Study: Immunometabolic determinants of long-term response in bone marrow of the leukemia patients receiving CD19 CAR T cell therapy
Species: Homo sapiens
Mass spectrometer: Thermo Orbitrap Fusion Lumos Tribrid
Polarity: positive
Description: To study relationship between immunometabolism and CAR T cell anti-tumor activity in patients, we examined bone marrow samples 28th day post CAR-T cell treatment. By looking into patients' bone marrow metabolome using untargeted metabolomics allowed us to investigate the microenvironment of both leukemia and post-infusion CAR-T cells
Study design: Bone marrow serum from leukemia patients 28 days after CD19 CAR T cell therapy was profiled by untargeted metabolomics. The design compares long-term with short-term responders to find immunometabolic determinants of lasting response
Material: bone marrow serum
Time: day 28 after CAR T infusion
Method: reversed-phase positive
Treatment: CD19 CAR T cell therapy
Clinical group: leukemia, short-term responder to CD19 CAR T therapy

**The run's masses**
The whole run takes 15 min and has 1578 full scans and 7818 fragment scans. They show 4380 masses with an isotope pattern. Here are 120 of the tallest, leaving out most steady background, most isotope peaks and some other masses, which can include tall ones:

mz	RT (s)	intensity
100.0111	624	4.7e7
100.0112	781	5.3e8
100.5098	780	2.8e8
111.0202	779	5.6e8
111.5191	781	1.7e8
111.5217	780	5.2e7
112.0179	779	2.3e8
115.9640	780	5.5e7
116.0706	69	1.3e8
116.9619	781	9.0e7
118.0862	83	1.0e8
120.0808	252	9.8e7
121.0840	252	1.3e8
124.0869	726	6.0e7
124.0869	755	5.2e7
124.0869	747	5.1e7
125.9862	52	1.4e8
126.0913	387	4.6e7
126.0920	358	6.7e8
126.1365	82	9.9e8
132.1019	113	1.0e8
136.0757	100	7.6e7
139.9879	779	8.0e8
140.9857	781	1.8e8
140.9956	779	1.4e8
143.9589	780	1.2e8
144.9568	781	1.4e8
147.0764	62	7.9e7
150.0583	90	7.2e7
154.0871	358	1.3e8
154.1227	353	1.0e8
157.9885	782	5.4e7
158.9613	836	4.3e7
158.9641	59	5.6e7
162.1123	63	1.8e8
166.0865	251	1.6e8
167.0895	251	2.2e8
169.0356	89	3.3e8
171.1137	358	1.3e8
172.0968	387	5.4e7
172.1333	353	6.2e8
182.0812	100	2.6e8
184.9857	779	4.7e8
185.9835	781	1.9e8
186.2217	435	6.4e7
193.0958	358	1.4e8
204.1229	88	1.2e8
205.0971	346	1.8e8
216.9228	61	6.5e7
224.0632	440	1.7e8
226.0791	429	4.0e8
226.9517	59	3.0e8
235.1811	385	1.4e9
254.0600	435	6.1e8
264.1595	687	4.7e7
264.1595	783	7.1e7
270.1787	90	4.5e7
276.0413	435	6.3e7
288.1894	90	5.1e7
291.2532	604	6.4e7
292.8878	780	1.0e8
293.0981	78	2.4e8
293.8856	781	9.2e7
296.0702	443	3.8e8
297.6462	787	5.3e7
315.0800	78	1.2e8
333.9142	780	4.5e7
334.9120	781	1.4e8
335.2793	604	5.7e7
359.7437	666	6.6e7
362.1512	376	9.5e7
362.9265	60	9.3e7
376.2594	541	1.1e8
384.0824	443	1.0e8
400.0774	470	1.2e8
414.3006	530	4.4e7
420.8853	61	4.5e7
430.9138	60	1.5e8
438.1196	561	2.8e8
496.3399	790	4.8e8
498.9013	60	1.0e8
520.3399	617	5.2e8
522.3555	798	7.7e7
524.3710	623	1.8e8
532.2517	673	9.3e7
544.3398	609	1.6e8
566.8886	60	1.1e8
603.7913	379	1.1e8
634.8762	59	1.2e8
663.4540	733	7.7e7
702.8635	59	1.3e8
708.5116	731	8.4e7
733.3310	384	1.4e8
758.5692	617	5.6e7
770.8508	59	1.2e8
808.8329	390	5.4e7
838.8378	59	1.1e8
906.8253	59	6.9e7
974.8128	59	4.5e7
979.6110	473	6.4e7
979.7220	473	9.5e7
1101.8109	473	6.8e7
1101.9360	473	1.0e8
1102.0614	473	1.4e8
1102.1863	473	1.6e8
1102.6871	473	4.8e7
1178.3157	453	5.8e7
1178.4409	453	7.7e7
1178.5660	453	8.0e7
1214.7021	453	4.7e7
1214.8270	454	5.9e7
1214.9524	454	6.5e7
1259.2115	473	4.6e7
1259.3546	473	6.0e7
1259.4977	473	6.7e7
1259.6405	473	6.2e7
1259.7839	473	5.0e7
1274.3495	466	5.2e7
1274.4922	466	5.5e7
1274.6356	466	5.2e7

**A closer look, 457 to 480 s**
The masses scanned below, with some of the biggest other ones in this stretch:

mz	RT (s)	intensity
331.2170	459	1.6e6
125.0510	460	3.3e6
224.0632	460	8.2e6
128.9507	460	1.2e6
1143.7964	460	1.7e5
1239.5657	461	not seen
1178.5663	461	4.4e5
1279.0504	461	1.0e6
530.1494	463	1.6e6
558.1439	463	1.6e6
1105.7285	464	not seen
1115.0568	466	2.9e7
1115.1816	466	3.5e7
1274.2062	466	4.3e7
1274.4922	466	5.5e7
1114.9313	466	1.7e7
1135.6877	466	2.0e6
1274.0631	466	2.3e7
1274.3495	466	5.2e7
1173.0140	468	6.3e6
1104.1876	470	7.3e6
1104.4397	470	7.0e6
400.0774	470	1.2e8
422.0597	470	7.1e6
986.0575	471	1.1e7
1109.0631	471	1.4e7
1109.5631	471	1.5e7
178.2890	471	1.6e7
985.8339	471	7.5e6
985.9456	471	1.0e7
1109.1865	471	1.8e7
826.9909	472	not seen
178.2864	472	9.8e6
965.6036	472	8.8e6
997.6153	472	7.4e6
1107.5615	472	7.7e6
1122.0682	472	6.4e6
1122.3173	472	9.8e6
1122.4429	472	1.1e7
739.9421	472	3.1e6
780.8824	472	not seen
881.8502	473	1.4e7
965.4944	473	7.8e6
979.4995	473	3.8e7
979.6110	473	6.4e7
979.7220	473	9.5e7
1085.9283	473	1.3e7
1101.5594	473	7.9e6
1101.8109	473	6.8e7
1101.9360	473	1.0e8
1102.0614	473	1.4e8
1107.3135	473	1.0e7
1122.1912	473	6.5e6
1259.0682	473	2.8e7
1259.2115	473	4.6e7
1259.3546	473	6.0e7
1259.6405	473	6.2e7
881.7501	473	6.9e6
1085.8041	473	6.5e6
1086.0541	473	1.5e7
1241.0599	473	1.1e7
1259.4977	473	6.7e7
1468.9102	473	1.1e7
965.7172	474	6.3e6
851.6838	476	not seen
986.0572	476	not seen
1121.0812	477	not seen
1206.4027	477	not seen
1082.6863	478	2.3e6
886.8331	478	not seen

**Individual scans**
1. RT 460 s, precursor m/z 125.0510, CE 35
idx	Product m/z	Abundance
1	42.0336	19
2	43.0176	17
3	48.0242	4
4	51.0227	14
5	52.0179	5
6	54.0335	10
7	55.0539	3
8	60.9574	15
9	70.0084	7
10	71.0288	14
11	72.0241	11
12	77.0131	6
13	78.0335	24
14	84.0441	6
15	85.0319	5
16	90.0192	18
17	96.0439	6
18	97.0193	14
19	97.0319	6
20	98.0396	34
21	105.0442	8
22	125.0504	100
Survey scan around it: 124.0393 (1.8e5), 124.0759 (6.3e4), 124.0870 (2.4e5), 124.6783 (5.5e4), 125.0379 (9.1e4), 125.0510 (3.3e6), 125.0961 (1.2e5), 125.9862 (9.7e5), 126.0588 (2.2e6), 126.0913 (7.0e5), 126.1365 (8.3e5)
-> Best ion formula, uncertain: C6H6FN2+. May be an in-source fragment. (p = 0.71).
Assigned peaks: 125.0504 precursor; 105.0442 C6H5N2+ (loss of HF); 98.0396 C5H5FN+ (loss of HCN); 97.0319 C5H4FN+•; 97.0193 C4H2FN2+ (loss of C2H4); 78.0335 C5H4N+ (loss of CH2FN); 77.0131 C4HN2+ (loss of C2H5F); 72.0241 C3H3FN+ (loss of C3H3N); 71.0288 C4H4F+ (loss of C2H2N2); 70.0084 C3HFN+ (loss of C3H5N); 54.0335 C3H4N+ (loss of C3H2FN); 52.0179 C3H2N+ (loss of C3H4FN); 51.0227 C4H3+ (loss of C2H3FN2); 48.0242 CH3FN+ (loss of C5H3N); 42.0336 C2H4N+ (loss of C4H2FN)

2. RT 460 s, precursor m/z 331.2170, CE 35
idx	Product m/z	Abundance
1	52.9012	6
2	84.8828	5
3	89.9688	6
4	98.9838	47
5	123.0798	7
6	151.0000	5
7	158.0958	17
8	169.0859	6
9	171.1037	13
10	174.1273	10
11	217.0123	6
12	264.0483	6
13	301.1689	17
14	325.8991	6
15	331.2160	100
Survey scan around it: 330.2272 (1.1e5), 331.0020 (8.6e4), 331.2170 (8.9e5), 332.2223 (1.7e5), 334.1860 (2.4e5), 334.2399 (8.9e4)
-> No formula scored well. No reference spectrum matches.

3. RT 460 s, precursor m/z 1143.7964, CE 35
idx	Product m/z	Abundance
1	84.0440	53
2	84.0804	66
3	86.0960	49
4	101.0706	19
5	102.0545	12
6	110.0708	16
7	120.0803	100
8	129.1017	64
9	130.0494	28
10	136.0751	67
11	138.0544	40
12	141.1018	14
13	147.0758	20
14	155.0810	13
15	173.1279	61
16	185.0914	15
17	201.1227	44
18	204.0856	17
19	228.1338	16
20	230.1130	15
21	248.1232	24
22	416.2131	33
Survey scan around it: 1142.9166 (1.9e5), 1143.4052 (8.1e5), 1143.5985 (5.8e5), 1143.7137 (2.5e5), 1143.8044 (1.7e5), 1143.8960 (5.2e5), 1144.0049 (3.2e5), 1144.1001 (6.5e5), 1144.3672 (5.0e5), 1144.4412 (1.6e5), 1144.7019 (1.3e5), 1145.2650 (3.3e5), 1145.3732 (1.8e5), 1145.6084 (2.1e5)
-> No formula scored well. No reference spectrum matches. The spectrum may be mixed.

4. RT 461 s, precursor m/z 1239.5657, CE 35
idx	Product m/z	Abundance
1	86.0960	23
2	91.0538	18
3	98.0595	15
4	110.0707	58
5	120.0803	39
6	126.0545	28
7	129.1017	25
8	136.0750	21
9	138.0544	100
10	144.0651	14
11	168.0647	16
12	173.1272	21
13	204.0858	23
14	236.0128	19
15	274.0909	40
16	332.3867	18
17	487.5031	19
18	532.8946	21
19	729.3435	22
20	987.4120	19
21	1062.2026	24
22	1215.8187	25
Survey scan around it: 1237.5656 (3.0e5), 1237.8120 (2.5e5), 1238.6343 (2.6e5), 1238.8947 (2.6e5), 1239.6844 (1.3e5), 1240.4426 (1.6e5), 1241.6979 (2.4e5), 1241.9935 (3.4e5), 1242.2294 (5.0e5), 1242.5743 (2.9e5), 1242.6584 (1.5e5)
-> No formula scored well. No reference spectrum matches.

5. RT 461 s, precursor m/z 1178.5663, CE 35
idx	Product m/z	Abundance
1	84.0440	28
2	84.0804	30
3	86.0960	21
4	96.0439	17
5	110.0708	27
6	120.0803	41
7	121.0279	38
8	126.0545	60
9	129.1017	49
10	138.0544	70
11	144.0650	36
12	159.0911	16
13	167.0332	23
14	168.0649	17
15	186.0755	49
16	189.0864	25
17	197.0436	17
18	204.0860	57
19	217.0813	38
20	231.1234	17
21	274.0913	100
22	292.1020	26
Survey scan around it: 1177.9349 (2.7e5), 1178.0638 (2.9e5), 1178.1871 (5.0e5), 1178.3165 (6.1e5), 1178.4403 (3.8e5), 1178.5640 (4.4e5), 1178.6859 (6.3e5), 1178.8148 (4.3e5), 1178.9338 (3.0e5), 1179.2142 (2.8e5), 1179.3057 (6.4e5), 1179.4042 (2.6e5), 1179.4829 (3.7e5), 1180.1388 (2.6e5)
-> No formula scored well. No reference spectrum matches. The spectrum may be mixed.

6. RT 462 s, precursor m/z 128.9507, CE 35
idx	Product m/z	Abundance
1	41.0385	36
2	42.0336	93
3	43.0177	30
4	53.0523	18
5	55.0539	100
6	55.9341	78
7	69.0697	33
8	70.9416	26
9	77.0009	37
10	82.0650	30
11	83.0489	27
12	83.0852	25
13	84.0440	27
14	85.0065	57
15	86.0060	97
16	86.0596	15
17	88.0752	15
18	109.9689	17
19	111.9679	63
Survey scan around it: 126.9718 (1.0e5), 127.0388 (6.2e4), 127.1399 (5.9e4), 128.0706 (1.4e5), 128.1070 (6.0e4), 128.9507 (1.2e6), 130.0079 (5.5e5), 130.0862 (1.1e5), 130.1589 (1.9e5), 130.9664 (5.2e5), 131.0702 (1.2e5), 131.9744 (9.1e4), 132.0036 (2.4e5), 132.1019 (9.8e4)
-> Best ion formula, uncertain: C2H3Cl2O2+. The call may need more than this one scan. Some main peaks are unassigned, so the spectrum may be mixed.

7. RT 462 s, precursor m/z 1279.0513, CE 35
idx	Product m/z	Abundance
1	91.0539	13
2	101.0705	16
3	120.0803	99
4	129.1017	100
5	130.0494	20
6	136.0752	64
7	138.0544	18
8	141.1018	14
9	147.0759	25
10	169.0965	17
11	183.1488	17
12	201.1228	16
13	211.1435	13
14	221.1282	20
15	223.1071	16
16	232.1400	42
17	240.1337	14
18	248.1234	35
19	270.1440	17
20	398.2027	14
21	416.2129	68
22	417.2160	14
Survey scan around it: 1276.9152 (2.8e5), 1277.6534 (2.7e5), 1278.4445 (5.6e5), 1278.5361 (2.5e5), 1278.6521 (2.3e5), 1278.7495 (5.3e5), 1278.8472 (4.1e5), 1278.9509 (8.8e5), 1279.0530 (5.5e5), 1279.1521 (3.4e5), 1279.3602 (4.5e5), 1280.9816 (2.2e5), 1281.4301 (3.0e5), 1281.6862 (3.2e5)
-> No formula scored well. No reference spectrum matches. The spectrum may be mixed.

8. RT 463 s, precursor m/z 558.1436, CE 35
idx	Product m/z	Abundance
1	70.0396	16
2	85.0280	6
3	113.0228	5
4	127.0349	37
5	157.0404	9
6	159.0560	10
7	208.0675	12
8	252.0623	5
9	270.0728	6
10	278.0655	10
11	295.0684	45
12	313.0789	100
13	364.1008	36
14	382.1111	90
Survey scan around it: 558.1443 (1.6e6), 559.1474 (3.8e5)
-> Best ion formula, uncertain: C22H23F3N5O9+. (p = 0.53).
Assigned peaks: 382.1111 C16H15F3N5O3+; 159.0560 C6H8FN2O2+; 157.0404 C6H6FN2O2+; 113.0228 C5H5O3+; 85.0280 C4H5O2+

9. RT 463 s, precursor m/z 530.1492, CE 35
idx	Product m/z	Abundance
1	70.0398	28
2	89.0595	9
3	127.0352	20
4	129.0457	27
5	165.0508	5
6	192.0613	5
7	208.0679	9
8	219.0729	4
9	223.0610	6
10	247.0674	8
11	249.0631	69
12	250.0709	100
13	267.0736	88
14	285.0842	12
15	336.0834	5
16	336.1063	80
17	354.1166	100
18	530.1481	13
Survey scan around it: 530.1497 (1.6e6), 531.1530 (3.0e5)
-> Precursor loses C6H8O6 to 354.1166. No formula scored well. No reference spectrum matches.

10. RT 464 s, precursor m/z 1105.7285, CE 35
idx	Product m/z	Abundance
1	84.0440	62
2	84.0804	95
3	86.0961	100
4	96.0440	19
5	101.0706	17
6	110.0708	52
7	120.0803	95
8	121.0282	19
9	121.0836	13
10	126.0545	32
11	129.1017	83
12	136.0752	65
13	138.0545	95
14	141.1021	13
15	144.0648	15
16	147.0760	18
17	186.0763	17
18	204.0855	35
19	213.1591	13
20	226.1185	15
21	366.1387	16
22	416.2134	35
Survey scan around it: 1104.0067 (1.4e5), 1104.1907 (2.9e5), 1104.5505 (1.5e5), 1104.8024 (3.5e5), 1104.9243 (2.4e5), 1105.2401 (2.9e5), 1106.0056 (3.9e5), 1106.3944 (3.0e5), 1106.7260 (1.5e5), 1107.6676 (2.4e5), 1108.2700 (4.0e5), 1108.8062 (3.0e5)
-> No formula scored well. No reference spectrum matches.

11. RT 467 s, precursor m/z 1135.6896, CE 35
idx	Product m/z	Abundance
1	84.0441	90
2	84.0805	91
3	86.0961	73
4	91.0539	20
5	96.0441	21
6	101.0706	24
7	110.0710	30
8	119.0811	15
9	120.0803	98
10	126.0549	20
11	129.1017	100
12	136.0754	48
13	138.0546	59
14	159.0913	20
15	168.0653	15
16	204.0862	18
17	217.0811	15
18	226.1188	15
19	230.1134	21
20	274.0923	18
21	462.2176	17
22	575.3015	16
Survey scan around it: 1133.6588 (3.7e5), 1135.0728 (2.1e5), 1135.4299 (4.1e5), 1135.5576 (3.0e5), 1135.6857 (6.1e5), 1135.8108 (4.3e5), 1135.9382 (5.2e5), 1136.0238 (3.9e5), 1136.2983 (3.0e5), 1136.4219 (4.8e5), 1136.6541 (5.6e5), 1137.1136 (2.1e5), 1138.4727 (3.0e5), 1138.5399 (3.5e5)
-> No formula scored well. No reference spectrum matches. The spectrum may be mixed.

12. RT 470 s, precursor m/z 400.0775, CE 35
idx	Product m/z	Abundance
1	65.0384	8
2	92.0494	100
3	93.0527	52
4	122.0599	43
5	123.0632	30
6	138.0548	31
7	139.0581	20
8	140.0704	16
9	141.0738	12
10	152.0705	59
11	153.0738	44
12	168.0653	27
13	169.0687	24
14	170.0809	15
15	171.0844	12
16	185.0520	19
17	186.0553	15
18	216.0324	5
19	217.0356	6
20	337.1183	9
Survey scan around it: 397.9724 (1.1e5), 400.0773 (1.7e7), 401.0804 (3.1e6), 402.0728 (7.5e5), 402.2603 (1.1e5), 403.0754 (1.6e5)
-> Tentatively COc1ccnc(CS(=O)(=O)c2nc3ccc(OC(F)F)cc3[nH]2)c1OC or a related isomer (C16H15F2N3O5S, [M+H]+). (p = 0.52). Class: Benzimidazoles.
Chance of each structure for C16H15F2N3O5S [M+H]+: COc1ccnc(CS(=O)(=O)c2nc3ccc(OC(F)F)cc3[nH]2)c1OC: 45%; COc1ccnc(CS(=O)(=O)c2nc3ccccc3n2OC(F)F)c1OC: 4%; other: 51%
Assigned peaks: 185.0520 C8H7F2N2O+; 171.0844 C9H11F2N+•; 65.0384 C5H5+

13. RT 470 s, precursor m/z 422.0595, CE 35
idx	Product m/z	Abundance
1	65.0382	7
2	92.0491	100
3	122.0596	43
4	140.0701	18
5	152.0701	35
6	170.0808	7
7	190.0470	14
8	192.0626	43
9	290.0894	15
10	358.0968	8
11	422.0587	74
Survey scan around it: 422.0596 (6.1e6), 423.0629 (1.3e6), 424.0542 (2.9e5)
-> Elutes with scan 12, and together they fit one molecule, C16H15F2N3O5S, as [M+H]+ there and [M+Na]+ here. [M+Na]+ of C16H15F2N3O5S; best candidate, uncertain: COc1ccnc(CS(=O)(=O)c2nc3ccc(OC(F)F)cc3[nH]2)c1OC. (p = 0.52). Class: Benzimidazoles.
Chance of each structure for C16H15F2N3O5S [M+Na]+: COc1ccnc(CS(=O)(=O)c2nc3ccc(OC(F)F)cc3[nH]2)c1OC: 52%; COc1ccnc(CS(=O)(=O)c2nc3ccccc3n2OC(F)F)c1OC: 7%; COc1cc[n+]([O-])c(CS(=O)c2nc3ccc(OC(F)F)cc3[nH]2)c1OC: 4%; other: 37%
Assigned peaks: 422.0587 precursor; 358.0968 C16H15F2N3NaO3+ (loss of O2S); 152.0701 C8H10NO2+; 140.0701 C7H10NO2+; 122.0596 C7H8NO+; 92.0491 C6H6N+; 65.0382 C5H5+

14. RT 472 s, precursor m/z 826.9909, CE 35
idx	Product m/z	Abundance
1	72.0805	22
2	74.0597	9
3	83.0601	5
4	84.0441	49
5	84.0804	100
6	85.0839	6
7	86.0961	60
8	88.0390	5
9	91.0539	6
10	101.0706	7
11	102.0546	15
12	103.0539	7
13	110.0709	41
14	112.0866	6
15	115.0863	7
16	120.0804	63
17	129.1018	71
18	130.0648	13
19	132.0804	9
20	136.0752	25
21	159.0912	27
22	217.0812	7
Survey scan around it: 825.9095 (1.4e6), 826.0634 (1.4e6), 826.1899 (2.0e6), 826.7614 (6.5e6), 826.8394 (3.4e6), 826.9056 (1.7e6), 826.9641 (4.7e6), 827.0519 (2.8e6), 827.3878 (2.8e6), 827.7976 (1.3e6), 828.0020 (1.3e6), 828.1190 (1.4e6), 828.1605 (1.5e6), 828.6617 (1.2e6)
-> No formula scored well. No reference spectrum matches.

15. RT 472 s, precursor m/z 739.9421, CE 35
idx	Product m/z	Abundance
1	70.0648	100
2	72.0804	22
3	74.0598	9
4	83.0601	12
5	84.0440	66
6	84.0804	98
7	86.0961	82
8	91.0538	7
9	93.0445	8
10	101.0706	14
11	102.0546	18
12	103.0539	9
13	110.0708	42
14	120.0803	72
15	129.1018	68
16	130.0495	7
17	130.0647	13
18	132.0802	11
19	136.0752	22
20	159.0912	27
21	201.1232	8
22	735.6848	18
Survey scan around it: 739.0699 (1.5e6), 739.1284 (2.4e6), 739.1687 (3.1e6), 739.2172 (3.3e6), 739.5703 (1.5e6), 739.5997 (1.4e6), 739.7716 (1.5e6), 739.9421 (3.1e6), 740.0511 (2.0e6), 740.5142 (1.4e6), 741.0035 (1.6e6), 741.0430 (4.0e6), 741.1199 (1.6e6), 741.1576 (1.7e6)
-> No formula scored well. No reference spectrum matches. The spectrum may be mixed.

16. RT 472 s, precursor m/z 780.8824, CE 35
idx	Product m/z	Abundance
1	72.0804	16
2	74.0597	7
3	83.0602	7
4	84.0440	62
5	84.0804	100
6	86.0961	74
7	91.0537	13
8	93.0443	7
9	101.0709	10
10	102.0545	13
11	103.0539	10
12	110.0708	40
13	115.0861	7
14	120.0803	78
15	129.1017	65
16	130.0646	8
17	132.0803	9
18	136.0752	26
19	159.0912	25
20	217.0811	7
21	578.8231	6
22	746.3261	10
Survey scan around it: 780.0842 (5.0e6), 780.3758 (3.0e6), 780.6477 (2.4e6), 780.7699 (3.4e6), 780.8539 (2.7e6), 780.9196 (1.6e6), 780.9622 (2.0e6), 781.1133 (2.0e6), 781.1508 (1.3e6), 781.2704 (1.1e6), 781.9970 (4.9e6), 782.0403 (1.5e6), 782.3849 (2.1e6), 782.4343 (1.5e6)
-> No formula scored well. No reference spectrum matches.

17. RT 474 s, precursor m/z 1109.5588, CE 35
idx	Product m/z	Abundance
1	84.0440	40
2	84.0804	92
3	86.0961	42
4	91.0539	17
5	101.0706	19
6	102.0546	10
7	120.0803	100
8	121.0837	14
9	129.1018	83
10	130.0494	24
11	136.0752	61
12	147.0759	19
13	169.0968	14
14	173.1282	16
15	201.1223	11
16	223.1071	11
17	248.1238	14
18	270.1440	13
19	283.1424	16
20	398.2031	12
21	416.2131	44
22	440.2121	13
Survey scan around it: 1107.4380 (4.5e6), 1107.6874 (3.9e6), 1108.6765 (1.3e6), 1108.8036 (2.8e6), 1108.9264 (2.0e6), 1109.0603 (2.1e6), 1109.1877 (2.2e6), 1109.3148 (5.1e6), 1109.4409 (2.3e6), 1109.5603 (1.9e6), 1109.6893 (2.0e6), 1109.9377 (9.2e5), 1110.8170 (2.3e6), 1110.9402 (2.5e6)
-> No formula scored well. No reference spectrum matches. The spectrum may be mixed.

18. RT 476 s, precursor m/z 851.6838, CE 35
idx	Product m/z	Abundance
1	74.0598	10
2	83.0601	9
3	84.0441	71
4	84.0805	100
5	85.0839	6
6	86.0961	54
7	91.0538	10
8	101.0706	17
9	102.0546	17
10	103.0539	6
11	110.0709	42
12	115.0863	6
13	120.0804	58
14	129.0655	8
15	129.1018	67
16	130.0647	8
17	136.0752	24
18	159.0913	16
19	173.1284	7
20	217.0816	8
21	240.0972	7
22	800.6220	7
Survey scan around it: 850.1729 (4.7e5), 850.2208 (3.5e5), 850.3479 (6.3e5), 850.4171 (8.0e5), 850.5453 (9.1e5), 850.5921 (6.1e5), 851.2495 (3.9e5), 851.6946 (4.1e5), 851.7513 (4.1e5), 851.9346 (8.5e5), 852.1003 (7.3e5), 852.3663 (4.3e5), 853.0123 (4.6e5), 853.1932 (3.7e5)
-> No formula scored well. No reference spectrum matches.

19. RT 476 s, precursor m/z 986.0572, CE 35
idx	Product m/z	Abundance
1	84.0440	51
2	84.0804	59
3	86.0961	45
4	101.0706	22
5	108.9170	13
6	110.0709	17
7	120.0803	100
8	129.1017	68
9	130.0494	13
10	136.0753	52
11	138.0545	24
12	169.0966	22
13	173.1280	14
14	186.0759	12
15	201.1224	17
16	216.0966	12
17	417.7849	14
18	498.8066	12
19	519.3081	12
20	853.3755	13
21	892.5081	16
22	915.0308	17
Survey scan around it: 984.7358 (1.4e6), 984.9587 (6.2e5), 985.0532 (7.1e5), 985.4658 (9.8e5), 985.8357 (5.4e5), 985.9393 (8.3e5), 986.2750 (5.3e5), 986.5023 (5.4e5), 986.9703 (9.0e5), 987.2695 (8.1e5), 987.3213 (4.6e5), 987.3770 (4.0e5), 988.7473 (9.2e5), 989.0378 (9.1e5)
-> Reads as multiply charged ion. This ion alone may not settle the call. (p = 0.90)

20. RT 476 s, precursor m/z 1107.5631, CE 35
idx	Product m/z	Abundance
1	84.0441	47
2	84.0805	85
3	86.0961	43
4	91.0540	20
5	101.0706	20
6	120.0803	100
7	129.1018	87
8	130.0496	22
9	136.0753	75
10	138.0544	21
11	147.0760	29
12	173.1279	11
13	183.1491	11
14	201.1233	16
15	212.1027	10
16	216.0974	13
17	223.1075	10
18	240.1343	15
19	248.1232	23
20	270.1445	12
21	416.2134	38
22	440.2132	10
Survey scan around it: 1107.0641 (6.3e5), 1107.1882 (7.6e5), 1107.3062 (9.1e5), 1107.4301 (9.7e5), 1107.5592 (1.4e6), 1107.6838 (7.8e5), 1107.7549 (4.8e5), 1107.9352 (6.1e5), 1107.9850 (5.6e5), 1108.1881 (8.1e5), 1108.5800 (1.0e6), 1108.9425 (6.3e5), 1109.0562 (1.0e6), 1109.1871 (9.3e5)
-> No formula scored well. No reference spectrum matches. The spectrum may be mixed.

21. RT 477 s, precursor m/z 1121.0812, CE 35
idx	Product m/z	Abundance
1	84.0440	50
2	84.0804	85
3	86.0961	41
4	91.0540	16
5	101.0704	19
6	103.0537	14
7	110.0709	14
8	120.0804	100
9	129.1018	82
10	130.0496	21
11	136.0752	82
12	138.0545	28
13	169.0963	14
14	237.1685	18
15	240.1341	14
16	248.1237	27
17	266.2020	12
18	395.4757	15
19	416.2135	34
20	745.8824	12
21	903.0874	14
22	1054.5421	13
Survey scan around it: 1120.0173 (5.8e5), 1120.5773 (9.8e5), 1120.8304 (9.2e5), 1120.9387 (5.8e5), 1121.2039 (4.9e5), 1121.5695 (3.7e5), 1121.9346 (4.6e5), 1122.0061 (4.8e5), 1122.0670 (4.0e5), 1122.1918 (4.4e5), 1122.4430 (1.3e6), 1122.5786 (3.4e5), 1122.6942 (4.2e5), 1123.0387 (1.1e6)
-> No formula scored well. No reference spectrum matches.

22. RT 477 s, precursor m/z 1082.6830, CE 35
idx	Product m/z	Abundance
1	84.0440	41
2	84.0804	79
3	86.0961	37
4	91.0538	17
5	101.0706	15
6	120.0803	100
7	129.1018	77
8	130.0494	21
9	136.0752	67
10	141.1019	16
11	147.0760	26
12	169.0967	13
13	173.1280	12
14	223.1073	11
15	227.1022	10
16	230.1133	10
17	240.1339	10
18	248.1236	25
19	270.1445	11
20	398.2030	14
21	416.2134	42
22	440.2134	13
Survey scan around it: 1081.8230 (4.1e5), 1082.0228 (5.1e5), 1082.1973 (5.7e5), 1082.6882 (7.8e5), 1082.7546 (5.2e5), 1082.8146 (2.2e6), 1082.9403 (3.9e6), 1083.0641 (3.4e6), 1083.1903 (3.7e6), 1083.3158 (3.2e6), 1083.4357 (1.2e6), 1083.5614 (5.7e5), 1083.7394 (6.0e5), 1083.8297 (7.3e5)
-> No formula scored well. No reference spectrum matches. The spectrum may be mixed.

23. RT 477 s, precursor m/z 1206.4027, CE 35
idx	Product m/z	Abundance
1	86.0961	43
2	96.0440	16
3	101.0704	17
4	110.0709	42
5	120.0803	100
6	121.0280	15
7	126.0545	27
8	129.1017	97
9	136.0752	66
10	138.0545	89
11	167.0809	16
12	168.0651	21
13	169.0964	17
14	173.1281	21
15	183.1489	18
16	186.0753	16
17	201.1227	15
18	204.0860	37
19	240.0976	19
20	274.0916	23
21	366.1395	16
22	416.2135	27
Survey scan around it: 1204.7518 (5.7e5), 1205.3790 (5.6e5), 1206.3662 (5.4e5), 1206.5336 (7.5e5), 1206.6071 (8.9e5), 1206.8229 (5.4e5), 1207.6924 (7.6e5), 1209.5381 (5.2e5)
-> No formula scored well. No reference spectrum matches.

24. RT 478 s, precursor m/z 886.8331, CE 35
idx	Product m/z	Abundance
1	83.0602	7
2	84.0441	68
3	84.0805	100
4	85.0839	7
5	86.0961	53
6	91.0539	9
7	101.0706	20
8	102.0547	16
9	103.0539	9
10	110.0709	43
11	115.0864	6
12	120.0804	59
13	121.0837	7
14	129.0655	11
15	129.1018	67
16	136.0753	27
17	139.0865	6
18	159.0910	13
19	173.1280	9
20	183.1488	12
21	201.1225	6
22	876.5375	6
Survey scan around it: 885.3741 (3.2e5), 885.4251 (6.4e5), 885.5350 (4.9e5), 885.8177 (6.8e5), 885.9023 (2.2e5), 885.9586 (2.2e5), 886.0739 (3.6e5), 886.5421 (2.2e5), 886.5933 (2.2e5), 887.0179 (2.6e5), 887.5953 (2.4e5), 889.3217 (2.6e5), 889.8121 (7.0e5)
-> No formula scored well. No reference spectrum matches.

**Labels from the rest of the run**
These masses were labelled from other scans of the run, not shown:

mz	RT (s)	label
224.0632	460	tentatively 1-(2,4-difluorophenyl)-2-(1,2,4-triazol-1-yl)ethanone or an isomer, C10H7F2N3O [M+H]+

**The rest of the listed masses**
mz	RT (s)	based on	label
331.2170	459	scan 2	unknown
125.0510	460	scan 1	tentatively C6H6FN2+
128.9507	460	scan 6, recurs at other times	tentatively C2H3Cl2O2+ (the spectrum may be mixed) (perhaps background, or a peak's tail)
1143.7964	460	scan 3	unknown
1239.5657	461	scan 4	unknown
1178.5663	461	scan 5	unknown
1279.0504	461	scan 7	unknown
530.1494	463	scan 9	unknown
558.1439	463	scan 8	tentatively C22H23F3N5O9+
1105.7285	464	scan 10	unknown
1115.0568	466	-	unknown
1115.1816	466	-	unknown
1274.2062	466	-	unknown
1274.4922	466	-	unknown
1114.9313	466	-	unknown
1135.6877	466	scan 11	unknown
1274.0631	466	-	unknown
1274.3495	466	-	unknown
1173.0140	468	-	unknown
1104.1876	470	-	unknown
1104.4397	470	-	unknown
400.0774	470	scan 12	tentatively COc1ccnc(CS(=O)(=O)c2nc3ccc(OC(F)F)cc3[nH]2)c1OC or an isomer, C16H15F2N3O5S [M+H]+
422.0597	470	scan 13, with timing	probably [M+Na]+ of the molecule that gives 400.0774 (C16H15F2N3O5S)
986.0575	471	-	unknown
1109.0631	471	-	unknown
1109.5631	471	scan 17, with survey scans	probably an isotope peak of 1109.0631
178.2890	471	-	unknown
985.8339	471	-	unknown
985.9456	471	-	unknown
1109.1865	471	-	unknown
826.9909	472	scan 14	unknown
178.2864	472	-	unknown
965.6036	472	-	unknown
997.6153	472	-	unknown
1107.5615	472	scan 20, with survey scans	probably an isotope peak of 1107.0631
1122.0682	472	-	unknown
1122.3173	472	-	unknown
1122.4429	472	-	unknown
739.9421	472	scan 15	unknown
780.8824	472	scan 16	unknown
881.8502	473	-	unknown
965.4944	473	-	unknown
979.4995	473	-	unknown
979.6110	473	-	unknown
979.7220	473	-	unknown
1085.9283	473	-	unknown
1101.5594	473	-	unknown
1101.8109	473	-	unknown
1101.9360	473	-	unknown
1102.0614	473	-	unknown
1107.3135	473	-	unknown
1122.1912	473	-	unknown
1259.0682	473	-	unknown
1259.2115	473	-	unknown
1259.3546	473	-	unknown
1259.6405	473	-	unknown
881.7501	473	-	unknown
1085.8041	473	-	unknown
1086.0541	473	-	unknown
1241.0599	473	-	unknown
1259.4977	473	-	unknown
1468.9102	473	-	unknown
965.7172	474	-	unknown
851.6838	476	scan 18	unknown
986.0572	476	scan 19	probably a multiply charged ion (not in the survey scan, so doubtful)
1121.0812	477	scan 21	unknown
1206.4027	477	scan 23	unknown
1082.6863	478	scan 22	unknown
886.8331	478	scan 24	unknown

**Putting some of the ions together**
- At 470 s, 2 masses probably come from one molecule, tentatively COc1ccnc(CS(=O)(=O)c2nc3ccc(OC(F)F)cc3[nH]2)c1OC or an isomer (C16H15F2N3O5S): 400.0774 [M+H]+ and 422.0597 [M+Na]+.